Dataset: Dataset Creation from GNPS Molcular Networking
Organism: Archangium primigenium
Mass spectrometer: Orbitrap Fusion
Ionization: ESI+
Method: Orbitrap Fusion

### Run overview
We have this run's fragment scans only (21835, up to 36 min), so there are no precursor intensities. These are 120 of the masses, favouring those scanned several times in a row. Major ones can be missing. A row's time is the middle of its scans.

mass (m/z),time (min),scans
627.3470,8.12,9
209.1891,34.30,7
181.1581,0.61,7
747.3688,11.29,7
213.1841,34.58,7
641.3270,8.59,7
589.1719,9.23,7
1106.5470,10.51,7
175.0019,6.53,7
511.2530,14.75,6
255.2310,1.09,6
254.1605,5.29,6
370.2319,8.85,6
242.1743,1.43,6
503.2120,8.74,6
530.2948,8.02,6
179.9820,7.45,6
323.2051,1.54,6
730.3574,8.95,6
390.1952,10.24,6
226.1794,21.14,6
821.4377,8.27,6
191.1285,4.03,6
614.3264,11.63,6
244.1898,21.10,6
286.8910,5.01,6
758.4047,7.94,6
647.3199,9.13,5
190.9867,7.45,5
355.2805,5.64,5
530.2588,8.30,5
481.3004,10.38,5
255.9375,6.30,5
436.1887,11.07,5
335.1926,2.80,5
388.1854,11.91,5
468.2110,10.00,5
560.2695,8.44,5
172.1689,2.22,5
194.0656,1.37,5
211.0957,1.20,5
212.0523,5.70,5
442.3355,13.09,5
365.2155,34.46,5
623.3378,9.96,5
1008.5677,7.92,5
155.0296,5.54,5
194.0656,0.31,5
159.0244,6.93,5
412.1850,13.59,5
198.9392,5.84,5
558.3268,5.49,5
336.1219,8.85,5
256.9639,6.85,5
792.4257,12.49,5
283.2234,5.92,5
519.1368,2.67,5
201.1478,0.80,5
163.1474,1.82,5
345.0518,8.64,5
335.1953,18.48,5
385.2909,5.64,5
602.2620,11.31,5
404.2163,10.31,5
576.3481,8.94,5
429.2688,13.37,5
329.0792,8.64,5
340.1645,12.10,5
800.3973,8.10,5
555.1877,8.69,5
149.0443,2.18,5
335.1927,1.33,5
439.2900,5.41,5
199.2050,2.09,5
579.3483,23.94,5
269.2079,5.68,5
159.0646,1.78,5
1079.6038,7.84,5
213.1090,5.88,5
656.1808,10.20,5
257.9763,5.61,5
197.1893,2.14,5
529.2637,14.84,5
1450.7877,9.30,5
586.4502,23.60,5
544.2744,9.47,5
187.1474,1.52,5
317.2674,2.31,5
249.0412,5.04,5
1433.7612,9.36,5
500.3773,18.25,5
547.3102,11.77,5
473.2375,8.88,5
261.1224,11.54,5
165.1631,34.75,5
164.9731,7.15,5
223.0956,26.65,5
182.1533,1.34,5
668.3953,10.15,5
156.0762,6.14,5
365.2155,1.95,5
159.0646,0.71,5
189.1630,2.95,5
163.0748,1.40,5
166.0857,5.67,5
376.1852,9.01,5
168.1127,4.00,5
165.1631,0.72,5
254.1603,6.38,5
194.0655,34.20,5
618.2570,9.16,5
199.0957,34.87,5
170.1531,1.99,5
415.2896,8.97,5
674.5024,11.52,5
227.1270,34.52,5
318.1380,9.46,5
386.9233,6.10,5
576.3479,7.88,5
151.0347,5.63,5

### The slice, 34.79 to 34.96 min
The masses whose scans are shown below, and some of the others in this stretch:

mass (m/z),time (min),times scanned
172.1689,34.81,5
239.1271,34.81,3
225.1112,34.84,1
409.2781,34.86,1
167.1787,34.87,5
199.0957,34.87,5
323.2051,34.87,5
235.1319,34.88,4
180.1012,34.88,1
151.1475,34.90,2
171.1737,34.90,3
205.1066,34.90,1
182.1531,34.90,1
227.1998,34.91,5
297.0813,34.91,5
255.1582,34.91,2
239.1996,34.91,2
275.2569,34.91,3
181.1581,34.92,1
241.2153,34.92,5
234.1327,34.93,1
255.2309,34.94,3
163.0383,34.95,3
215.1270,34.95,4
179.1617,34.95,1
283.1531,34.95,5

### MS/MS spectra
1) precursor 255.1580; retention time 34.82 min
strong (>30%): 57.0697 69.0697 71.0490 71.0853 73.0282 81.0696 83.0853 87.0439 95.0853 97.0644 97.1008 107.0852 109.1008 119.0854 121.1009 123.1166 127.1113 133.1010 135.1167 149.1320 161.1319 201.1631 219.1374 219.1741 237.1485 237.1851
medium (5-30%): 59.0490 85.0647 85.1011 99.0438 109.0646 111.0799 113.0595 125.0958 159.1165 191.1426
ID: The ion is C14H23O4+.
Fragment ions: m/z 237.1485 C14H21O3+ | m/z 219.1374 C14H19O2+ | m/z 191.1426 C13H19O+ | m/z 161.1319 C12H17+ | m/z 159.1165 C12H15+ | m/z 149.1320 C11H17+ | m/z 135.1167 C10H15+ | m/z 133.1010 C10H13+ | m/z 127.1113 C8H15O+ | m/z 125.0958 C8H13O+ | m/z 123.1166 C9H15+ | m/z 121.1009 C9H13+ | m/z 119.0854 C9H11+ | m/z 113.0595 C6H9O2+ | m/z 111.0799 C7H11O+ | m/z 109.1008 C8H13+ | m/z 109.0646 C7H9O+ | m/z 107.0852 C8H11+ | m/z 99.0438 C5H7O2+ | m/z 97.1008 C7H13+ | m/z 97.0644 C6H9O+ | m/z 95.0853 C7H11+ | m/z 87.0439 C4H7O2+ | m/z 85.1011 C6H13+ | m/z 85.0647 C5H9O+ | m/z 83.0853 C6H11+ | m/z 81.0696 C6H9+ | m/z 73.0282 C3H5O2+ | m/z 71.0853 C5H11+ | m/z 71.0490 C4H7O+ | m/z 69.0697 C5H9+ | m/z 59.0490 C3H7O+ | m/z 57.0697 C4H9+

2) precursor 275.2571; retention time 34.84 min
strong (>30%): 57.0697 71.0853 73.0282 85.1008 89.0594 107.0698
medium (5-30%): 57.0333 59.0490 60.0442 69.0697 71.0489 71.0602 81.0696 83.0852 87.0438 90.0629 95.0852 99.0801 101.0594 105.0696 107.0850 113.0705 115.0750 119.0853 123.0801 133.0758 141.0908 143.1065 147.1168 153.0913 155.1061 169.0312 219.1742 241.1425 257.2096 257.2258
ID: Likely 2-(2-dodecoxyethoxy)ethanol, CCCCCCCCCCCCOCCOCCO or a close isomer (C16H34O3, [M+H]+).
Fragment ions: m/z 143.1065 C8H15O2+ | m/z 115.0750 C6H11O2+ | m/z 107.0850 C8H11+ | m/z 107.0698 C4H11O3+ | m/z 101.0594 C5H9O2+ | m/z 99.0801 C6H11O+ | m/z 95.0852 C7H11+ | m/z 87.0438 C4H7O2+ | m/z 85.1008 C6H13+ | m/z 83.0852 C6H11+ | m/z 81.0696 C6H9+ | m/z 73.0282 C3H5O2+ | m/z 71.0853 C5H11+ | m/z 71.0489 C4H7O+ | m/z 69.0697 C5H9+ | m/z 59.0490 C3H7O+ | m/z 57.0697 C4H9+ | m/z 57.0333 C3H5O+

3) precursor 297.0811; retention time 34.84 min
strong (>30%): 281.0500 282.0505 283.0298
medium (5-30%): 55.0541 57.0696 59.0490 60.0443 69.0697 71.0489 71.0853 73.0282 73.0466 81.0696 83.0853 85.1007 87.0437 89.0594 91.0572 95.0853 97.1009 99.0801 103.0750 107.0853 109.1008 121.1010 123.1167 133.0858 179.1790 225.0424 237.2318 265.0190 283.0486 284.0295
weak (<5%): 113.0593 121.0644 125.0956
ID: Small ions: 133.0858 C6H13O3+, 103.0750 C5H11O2+, 95.0853 C7H11+, 89.0594 C4H9O2+, 87.0437 C4H7O2+, 85.1007 C6H13+, 83.0853 C6H11+, 81.0696 C6H9+, 73.0282 C3H5O2+, 71.0853 C5H11+, 71.0489 C4H7O+, 69.0697 C5H9+, 60.0443 C2H6NO+, 59.0490 C3H7O+, 57.0696 C4H9+, 55.0541 C4H7+. No confident formula. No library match.

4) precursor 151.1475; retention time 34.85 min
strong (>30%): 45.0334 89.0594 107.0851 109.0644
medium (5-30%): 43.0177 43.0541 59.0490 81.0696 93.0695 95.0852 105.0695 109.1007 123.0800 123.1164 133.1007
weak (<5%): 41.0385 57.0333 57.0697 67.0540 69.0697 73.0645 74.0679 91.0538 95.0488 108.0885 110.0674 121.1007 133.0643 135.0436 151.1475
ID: Best ion formula, uncertain: C11H19+. Some main peaks are unassigned, so the spectrum may be mixed.

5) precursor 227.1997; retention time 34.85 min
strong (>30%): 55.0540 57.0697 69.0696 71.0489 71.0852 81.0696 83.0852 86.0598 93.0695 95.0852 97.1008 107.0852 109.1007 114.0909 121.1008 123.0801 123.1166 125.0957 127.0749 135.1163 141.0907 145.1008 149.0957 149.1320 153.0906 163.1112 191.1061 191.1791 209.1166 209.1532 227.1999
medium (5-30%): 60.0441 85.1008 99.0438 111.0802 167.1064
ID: Tentatively the lipid FA 14:1 (C14H26O2, [M+H]+).
Fragment ions: m/z 227.1999 precursor | m/z 191.1791 C14H23+ | m/z 149.1320 C11H17+ | m/z 141.0907 C8H13O2+ | m/z 127.0749 C7H11O2+ | m/z 125.0957 C8H13O+ | m/z 123.1166 C9H15+ | m/z 123.0801 C8H11O+ | m/z 121.1008 C9H13+ | m/z 111.0802 C7H11O+ | m/z 109.1007 C8H13+ | m/z 107.0852 C8H11+ | m/z 99.0438 C5H7O2+ | m/z 97.1008 C7H13+ | m/z 95.0852 C7H11+ | m/z 93.0695 C7H9+ | m/z 85.1008 C6H13+ | m/z 83.0852 C6H11+ | m/z 81.0696 C6H9+ | m/z 71.0852 C5H11+ | m/z 71.0489 C4H7O+ | m/z 69.0696 C5H9+ | m/z 57.0697 C4H9+ | m/z 55.0540 C4H7+

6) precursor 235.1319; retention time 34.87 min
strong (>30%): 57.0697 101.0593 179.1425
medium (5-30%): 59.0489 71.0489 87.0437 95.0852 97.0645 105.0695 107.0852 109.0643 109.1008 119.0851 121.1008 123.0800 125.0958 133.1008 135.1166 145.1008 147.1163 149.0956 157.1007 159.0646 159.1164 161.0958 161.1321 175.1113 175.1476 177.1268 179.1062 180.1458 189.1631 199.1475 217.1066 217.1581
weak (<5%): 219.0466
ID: The ion is C14H19O3+.
Fragment ions: m/z 179.1425 C12H19O+ | m/z 179.1062 C11H15O2+ | m/z 177.1268 C12H17O+ | m/z 175.1113 C12H15O+ | m/z 161.1321 C12H17+ | m/z 161.0958 C11H13O+ | m/z 159.1164 C12H15+ | m/z 157.1007 C12H13+ | m/z 149.0956 C10H13O+ | m/z 147.1163 C11H15+ | m/z 145.1008 C11H13+ | m/z 135.1166 C10H15+ | m/z 133.1008 C10H13+ | m/z 125.0958 C8H13O+ | m/z 123.0800 C8H11O+ | m/z 121.1008 C9H13+ | m/z 119.0851 C9H11+ | m/z 109.1008 C8H13+ | m/z 109.0643 C7H9O+ | m/z 107.0852 C8H11+ | m/z 105.0695 C8H9+ | m/z 101.0593 C5H9O2+ | m/z 97.0645 C6H9O+ | m/z 95.0852 C7H11+ | m/z 87.0437 C4H7O2+ | m/z 71.0489 C4H7O+ | m/z 59.0489 C3H7O+ | m/z 57.0697 C4H9+

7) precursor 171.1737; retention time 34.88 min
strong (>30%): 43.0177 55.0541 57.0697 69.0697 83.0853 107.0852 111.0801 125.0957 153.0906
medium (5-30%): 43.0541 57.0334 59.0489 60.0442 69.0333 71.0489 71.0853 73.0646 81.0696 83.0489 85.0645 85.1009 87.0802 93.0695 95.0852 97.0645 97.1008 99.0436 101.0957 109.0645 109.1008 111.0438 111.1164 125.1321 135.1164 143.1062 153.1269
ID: Likely formula C11H22O ([M+H]+, ion C11H23O+).
Fragment ions: m/z 125.1321 C9H17+ | m/z 111.1164 C8H15+ | m/z 109.1008 C8H13+ | m/z 101.0957 C6H13O+ | m/z 97.1008 C7H13+ | m/z 87.0802 C5H11O+ | m/z 85.1009 C6H13+ | m/z 85.0645 C5H9O+ | m/z 83.0853 C6H11+ | m/z 81.0696 C6H9+ | m/z 73.0646 C4H9O+ | m/z 71.0853 C5H11+ | m/z 71.0489 C4H7O+ | m/z 69.0697 C5H9+ | m/z 59.0489 C3H7O+ | m/z 57.0697 C4H9+ | m/z 57.0334 C3H5O+ | m/z 55.0541 C4H7+ | m/z 43.0541 C3H7+ | m/z 43.0177 C2H3O+

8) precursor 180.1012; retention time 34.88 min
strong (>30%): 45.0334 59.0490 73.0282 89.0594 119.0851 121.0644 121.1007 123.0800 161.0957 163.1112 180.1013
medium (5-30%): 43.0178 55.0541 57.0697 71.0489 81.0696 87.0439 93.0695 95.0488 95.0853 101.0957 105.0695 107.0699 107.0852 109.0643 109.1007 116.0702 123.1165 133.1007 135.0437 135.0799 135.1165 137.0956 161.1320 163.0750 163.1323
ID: The ion is C10H14NO2+.
Fragment ions: m/z 180.1013 precursor | m/z 163.0750 C10H11O2+ | m/z 137.0956 C9H13O+ | m/z 135.0799 C9H11O+ | m/z 135.0437 C8H7O2+ | m/z 123.0800 C8H11O+ | m/z 121.1007 C9H13+ | m/z 121.0644 C8H9O+ | m/z 119.0851 C9H11+ | m/z 116.0702 C5H10NO2+ | m/z 109.1007 C8H13+ | m/z 109.0643 C7H9O+ | m/z 107.0852 C8H11+ | m/z 105.0695 C8H9+ | m/z 95.0853 C7H11+ | m/z 95.0488 C6H7O+ | m/z 93.0695 C7H9+ | m/z 87.0439 C4H7O2+ | m/z 81.0696 C6H9+ | m/z 73.0282 C3H5O2+ | m/z 71.0489 C4H7O+ | m/z 59.0490 C3H7O+ | m/z 57.0697 C4H9+ | m/z 55.0541 C4H7+ | m/z 45.0334 C2H5O+ | m/z 43.0178 C2H3O+

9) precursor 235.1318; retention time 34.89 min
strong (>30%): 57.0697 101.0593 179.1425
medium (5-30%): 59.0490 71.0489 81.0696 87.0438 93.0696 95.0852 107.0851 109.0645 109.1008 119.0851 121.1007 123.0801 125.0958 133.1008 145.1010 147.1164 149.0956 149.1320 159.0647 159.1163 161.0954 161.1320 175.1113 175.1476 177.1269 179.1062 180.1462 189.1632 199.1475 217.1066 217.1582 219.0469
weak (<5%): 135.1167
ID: The ion is C14H19O3+.
Fragment ions: m/z 179.1425 C12H19O+ | m/z 179.1062 C11H15O2+ | m/z 177.1269 C12H17O+ | m/z 175.1113 C12H15O+ | m/z 161.1320 C12H17+ | m/z 161.0954 C11H13O+ | m/z 159.1163 C12H15+ | m/z 149.1320 C11H17+ | m/z 149.0956 C10H13O+ | m/z 147.1164 C11H15+ | m/z 145.1010 C11H13+ | m/z 135.1167 C10H15+ | m/z 133.1008 C10H13+ | m/z 125.0958 C8H13O+ | m/z 123.0801 C8H11O+ | m/z 121.1007 C9H13+ | m/z 119.0851 C9H11+ | m/z 109.1008 C8H13+ | m/z 109.0645 C7H9O+ | m/z 107.0851 C8H11+ | m/z 101.0593 C5H9O2+ | m/z 95.0852 C7H11+ | m/z 93.0696 C7H9+ | m/z 87.0438 C4H7O2+ | m/z 81.0696 C6H9+ | m/z 71.0489 C4H7O+ | m/z 59.0490 C3H7O+ | m/z 57.0697 C4H9+

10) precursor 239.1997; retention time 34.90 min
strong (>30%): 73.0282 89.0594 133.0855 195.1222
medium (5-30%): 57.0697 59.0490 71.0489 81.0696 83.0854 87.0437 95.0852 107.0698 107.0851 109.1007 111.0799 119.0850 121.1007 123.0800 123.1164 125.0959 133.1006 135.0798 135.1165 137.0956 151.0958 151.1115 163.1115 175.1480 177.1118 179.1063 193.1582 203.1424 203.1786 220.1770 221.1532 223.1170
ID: Likely formula C15H26O2 ([M+H]+, ion C15H27O2+).
Fragment ions: m/z 203.1786 C15H23+ | m/z 193.1582 C13H21O+ | m/z 175.1480 C13H19+ | m/z 151.1115 C10H15O+ | m/z 137.0956 C9H13O+ | m/z 135.1165 C10H15+ | m/z 125.0959 C8H13O+ | m/z 123.1164 C9H15+ | m/z 123.0800 C8H11O+ | m/z 121.1007 C9H13+ | m/z 119.0850 C9H11+ | m/z 111.0799 C7H11O+ | m/z 109.1007 C8H13+ | m/z 107.0851 C8H11+ | m/z 95.0852 C7H11+ | m/z 87.0437 C4H7O2+ | m/z 83.0854 C6H11+ | m/z 81.0696 C6H9+ | m/z 73.0282 C3H5O2+ | m/z 71.0489 C4H7O+ | m/z 59.0490 C3H7O+ | m/z 57.0697 C4H9+

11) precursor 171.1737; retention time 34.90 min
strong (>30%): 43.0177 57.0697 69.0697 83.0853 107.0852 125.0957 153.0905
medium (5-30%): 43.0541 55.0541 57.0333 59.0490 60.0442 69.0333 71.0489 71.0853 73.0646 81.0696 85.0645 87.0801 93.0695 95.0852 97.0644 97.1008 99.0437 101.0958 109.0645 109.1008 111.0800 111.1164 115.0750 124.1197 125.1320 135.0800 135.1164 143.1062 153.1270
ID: Likely formula C11H22O ([M+H]+, ion C11H23O+).
Fragment ions: m/z 125.1320 C9H17+ | m/z 111.1164 C8H15+ | m/z 109.1008 C8H13+ | m/z 101.0958 C6H13O+ | m/z 97.1008 C7H13+ | m/z 87.0801 C5H11O+ | m/z 85.0645 C5H9O+ | m/z 83.0853 C6H11+ | m/z 81.0696 C6H9+ | m/z 73.0646 C4H9O+ | m/z 71.0853 C5H11+ | m/z 71.0489 C4H7O+ | m/z 69.0697 C5H9+ | m/z 59.0490 C3H7O+ | m/z 57.0697 C4H9+ | m/z 57.0333 C3H5O+ | m/z 55.0541 C4H7+ | m/z 43.0541 C3H7+ | m/z 43.0177 C2H3O+

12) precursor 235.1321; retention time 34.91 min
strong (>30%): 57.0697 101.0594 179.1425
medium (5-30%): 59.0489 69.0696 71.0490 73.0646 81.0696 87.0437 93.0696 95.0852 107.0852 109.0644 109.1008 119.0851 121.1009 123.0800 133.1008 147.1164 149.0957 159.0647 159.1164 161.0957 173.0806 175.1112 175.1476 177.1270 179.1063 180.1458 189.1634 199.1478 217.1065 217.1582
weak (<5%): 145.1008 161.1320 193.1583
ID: The ion is C14H19O3+.
Fragment ions: m/z 179.1425 C12H19O+ | m/z 179.1063 C11H15O2+ | m/z 177.1270 C12H17O+ | m/z 175.1112 C12H15O+ | m/z 161.1320 C12H17+ | m/z 161.0957 C11H13O+ | m/z 159.1164 C12H15+ | m/z 149.0957 C10H13O+ | m/z 147.1164 C11H15+ | m/z 145.1008 C11H13+ | m/z 133.1008 C10H13+ | m/z 123.0800 C8H11O+ | m/z 121.1009 C9H13+ | m/z 119.0851 C9H11+ | m/z 109.1008 C8H13+ | m/z 109.0644 C7H9O+ | m/z 107.0852 C8H11+ | m/z 101.0594 C5H9O2+ | m/z 95.0852 C7H11+ | m/z 93.0696 C7H9+ | m/z 87.0437 C4H7O2+ | m/z 81.0696 C6H9+ | m/z 73.0646 C4H9O+ | m/z 71.0490 C4H7O+ | m/z 69.0696 C5H9+ | m/z 59.0489 C3H7O+ | m/z 57.0697 C4H9+

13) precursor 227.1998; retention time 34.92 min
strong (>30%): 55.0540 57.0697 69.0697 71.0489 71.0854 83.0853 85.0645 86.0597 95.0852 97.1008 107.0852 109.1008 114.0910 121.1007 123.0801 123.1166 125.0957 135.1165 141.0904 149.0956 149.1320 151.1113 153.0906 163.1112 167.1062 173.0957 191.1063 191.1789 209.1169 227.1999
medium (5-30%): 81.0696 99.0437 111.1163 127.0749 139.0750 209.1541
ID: The ion is C14H27O2+.
Fragment ions: m/z 227.1999 precursor | m/z 191.1789 C14H23+ | m/z 149.1320 C11H17+ | m/z 141.0904 C8H13O2+ | m/z 127.0749 C7H11O2+ | m/z 125.0957 C8H13O+ | m/z 123.1166 C9H15+ | m/z 123.0801 C8H11O+ | m/z 121.1007 C9H13+ | m/z 111.1163 C8H15+ | m/z 109.1008 C8H13+ | m/z 107.0852 C8H11+ | m/z 99.0437 C5H7O2+ | m/z 97.1008 C7H13+ | m/z 95.0852 C7H11+ | m/z 85.0645 C5H9O+ | m/z 83.0853 C6H11+ | m/z 81.0696 C6H9+ | m/z 71.0854 C5H11+ | m/z 71.0489 C4H7O+ | m/z 69.0697 C5H9+ | m/z 57.0697 C4H9+ | m/z 55.0540 C4H7+

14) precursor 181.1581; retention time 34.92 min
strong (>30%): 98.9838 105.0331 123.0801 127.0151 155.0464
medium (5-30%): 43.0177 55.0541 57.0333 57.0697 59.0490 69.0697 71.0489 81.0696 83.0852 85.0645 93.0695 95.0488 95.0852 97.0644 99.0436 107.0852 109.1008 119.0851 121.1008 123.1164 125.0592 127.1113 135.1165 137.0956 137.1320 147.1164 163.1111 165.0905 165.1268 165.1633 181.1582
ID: Likely formula C12H20O ([M+H]+, ion C12H21O+).

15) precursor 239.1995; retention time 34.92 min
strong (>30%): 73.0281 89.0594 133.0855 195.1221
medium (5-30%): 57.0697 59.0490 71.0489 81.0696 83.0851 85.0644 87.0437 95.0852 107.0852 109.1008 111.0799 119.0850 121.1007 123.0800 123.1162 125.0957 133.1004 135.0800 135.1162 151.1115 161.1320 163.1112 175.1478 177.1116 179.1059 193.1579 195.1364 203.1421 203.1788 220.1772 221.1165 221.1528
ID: Likely formula C15H26O2 ([M+H]+, ion C15H27O2+).
Fragment ions: m/z 203.1788 C15H23+ | m/z 195.1364 C12H19O2+ | m/z 193.1579 C13H21O+ | m/z 175.1478 C13H19+ | m/z 161.1320 C12H17+ | m/z 151.1115 C10H15O+ | m/z 135.1162 C10H15+ | m/z 125.0957 C8H13O+ | m/z 123.1162 C9H15+ | m/z 123.0800 C8H11O+ | m/z 121.1007 C9H13+ | m/z 119.0850 C9H11+ | m/z 111.0799 C7H11O+ | m/z 109.1008 C8H13+ | m/z 107.0852 C8H11+ | m/z 95.0852 C7H11+ | m/z 87.0437 C4H7O2+ | m/z 85.0644 C5H9O+ | m/z 83.0851 C6H11+ | m/z 81.0696 C6H9+ | m/z 73.0281 C3H5O2+ | m/z 71.0489 C4H7O+ | m/z 59.0490 C3H7O+ | m/z 57.0697 C4H9+

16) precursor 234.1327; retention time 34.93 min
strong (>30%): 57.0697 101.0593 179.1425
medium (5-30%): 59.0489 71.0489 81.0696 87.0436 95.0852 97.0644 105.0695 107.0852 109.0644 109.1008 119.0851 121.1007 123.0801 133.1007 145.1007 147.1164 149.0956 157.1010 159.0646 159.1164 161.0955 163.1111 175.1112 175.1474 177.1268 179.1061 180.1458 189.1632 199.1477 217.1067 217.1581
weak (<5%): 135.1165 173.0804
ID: Likely formula C10H16O5 ([M+NH4]+, ion C10H20NO5+). Some main peaks are unassigned, so the spectrum may be mixed.

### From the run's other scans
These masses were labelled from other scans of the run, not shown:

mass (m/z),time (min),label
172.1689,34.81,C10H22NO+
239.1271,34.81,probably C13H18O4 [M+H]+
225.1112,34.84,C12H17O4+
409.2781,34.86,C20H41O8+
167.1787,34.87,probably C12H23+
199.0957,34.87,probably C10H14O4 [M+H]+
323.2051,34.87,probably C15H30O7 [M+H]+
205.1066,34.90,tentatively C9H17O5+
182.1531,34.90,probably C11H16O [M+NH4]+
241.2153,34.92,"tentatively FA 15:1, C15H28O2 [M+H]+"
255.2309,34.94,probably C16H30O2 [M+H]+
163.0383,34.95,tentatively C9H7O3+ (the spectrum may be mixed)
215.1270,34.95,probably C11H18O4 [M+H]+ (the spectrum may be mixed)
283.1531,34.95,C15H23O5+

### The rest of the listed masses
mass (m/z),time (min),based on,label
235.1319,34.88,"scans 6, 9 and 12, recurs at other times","C14H19O3+ (perhaps background, or a peak's tail)"
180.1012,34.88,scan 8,C10H14NO2+
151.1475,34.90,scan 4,tentatively C11H19+ (the spectrum may be mixed)
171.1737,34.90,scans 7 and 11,probably C11H22O [M+H]+
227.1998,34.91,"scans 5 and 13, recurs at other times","tentatively FA 14:1, C14H26O2 [M+H]+ (perhaps background, or a peak's tail)"
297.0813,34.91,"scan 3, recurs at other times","no label (perhaps background, or a peak's tail)"
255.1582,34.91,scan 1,C14H23O4+
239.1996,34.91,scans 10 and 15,probably C15H26O2 [M+H]+
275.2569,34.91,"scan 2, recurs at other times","likely 2-(2-dodecoxyethoxy)ethanol or an isomer, C16H34O3 [M+H]+, usually a lab contaminant (perhaps background, or a peak's tail)"
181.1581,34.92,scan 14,probably C12H20O [M+H]+
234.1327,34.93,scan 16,probably C10H16O5 [M+NH4]+ (the spectrum may be mixed)
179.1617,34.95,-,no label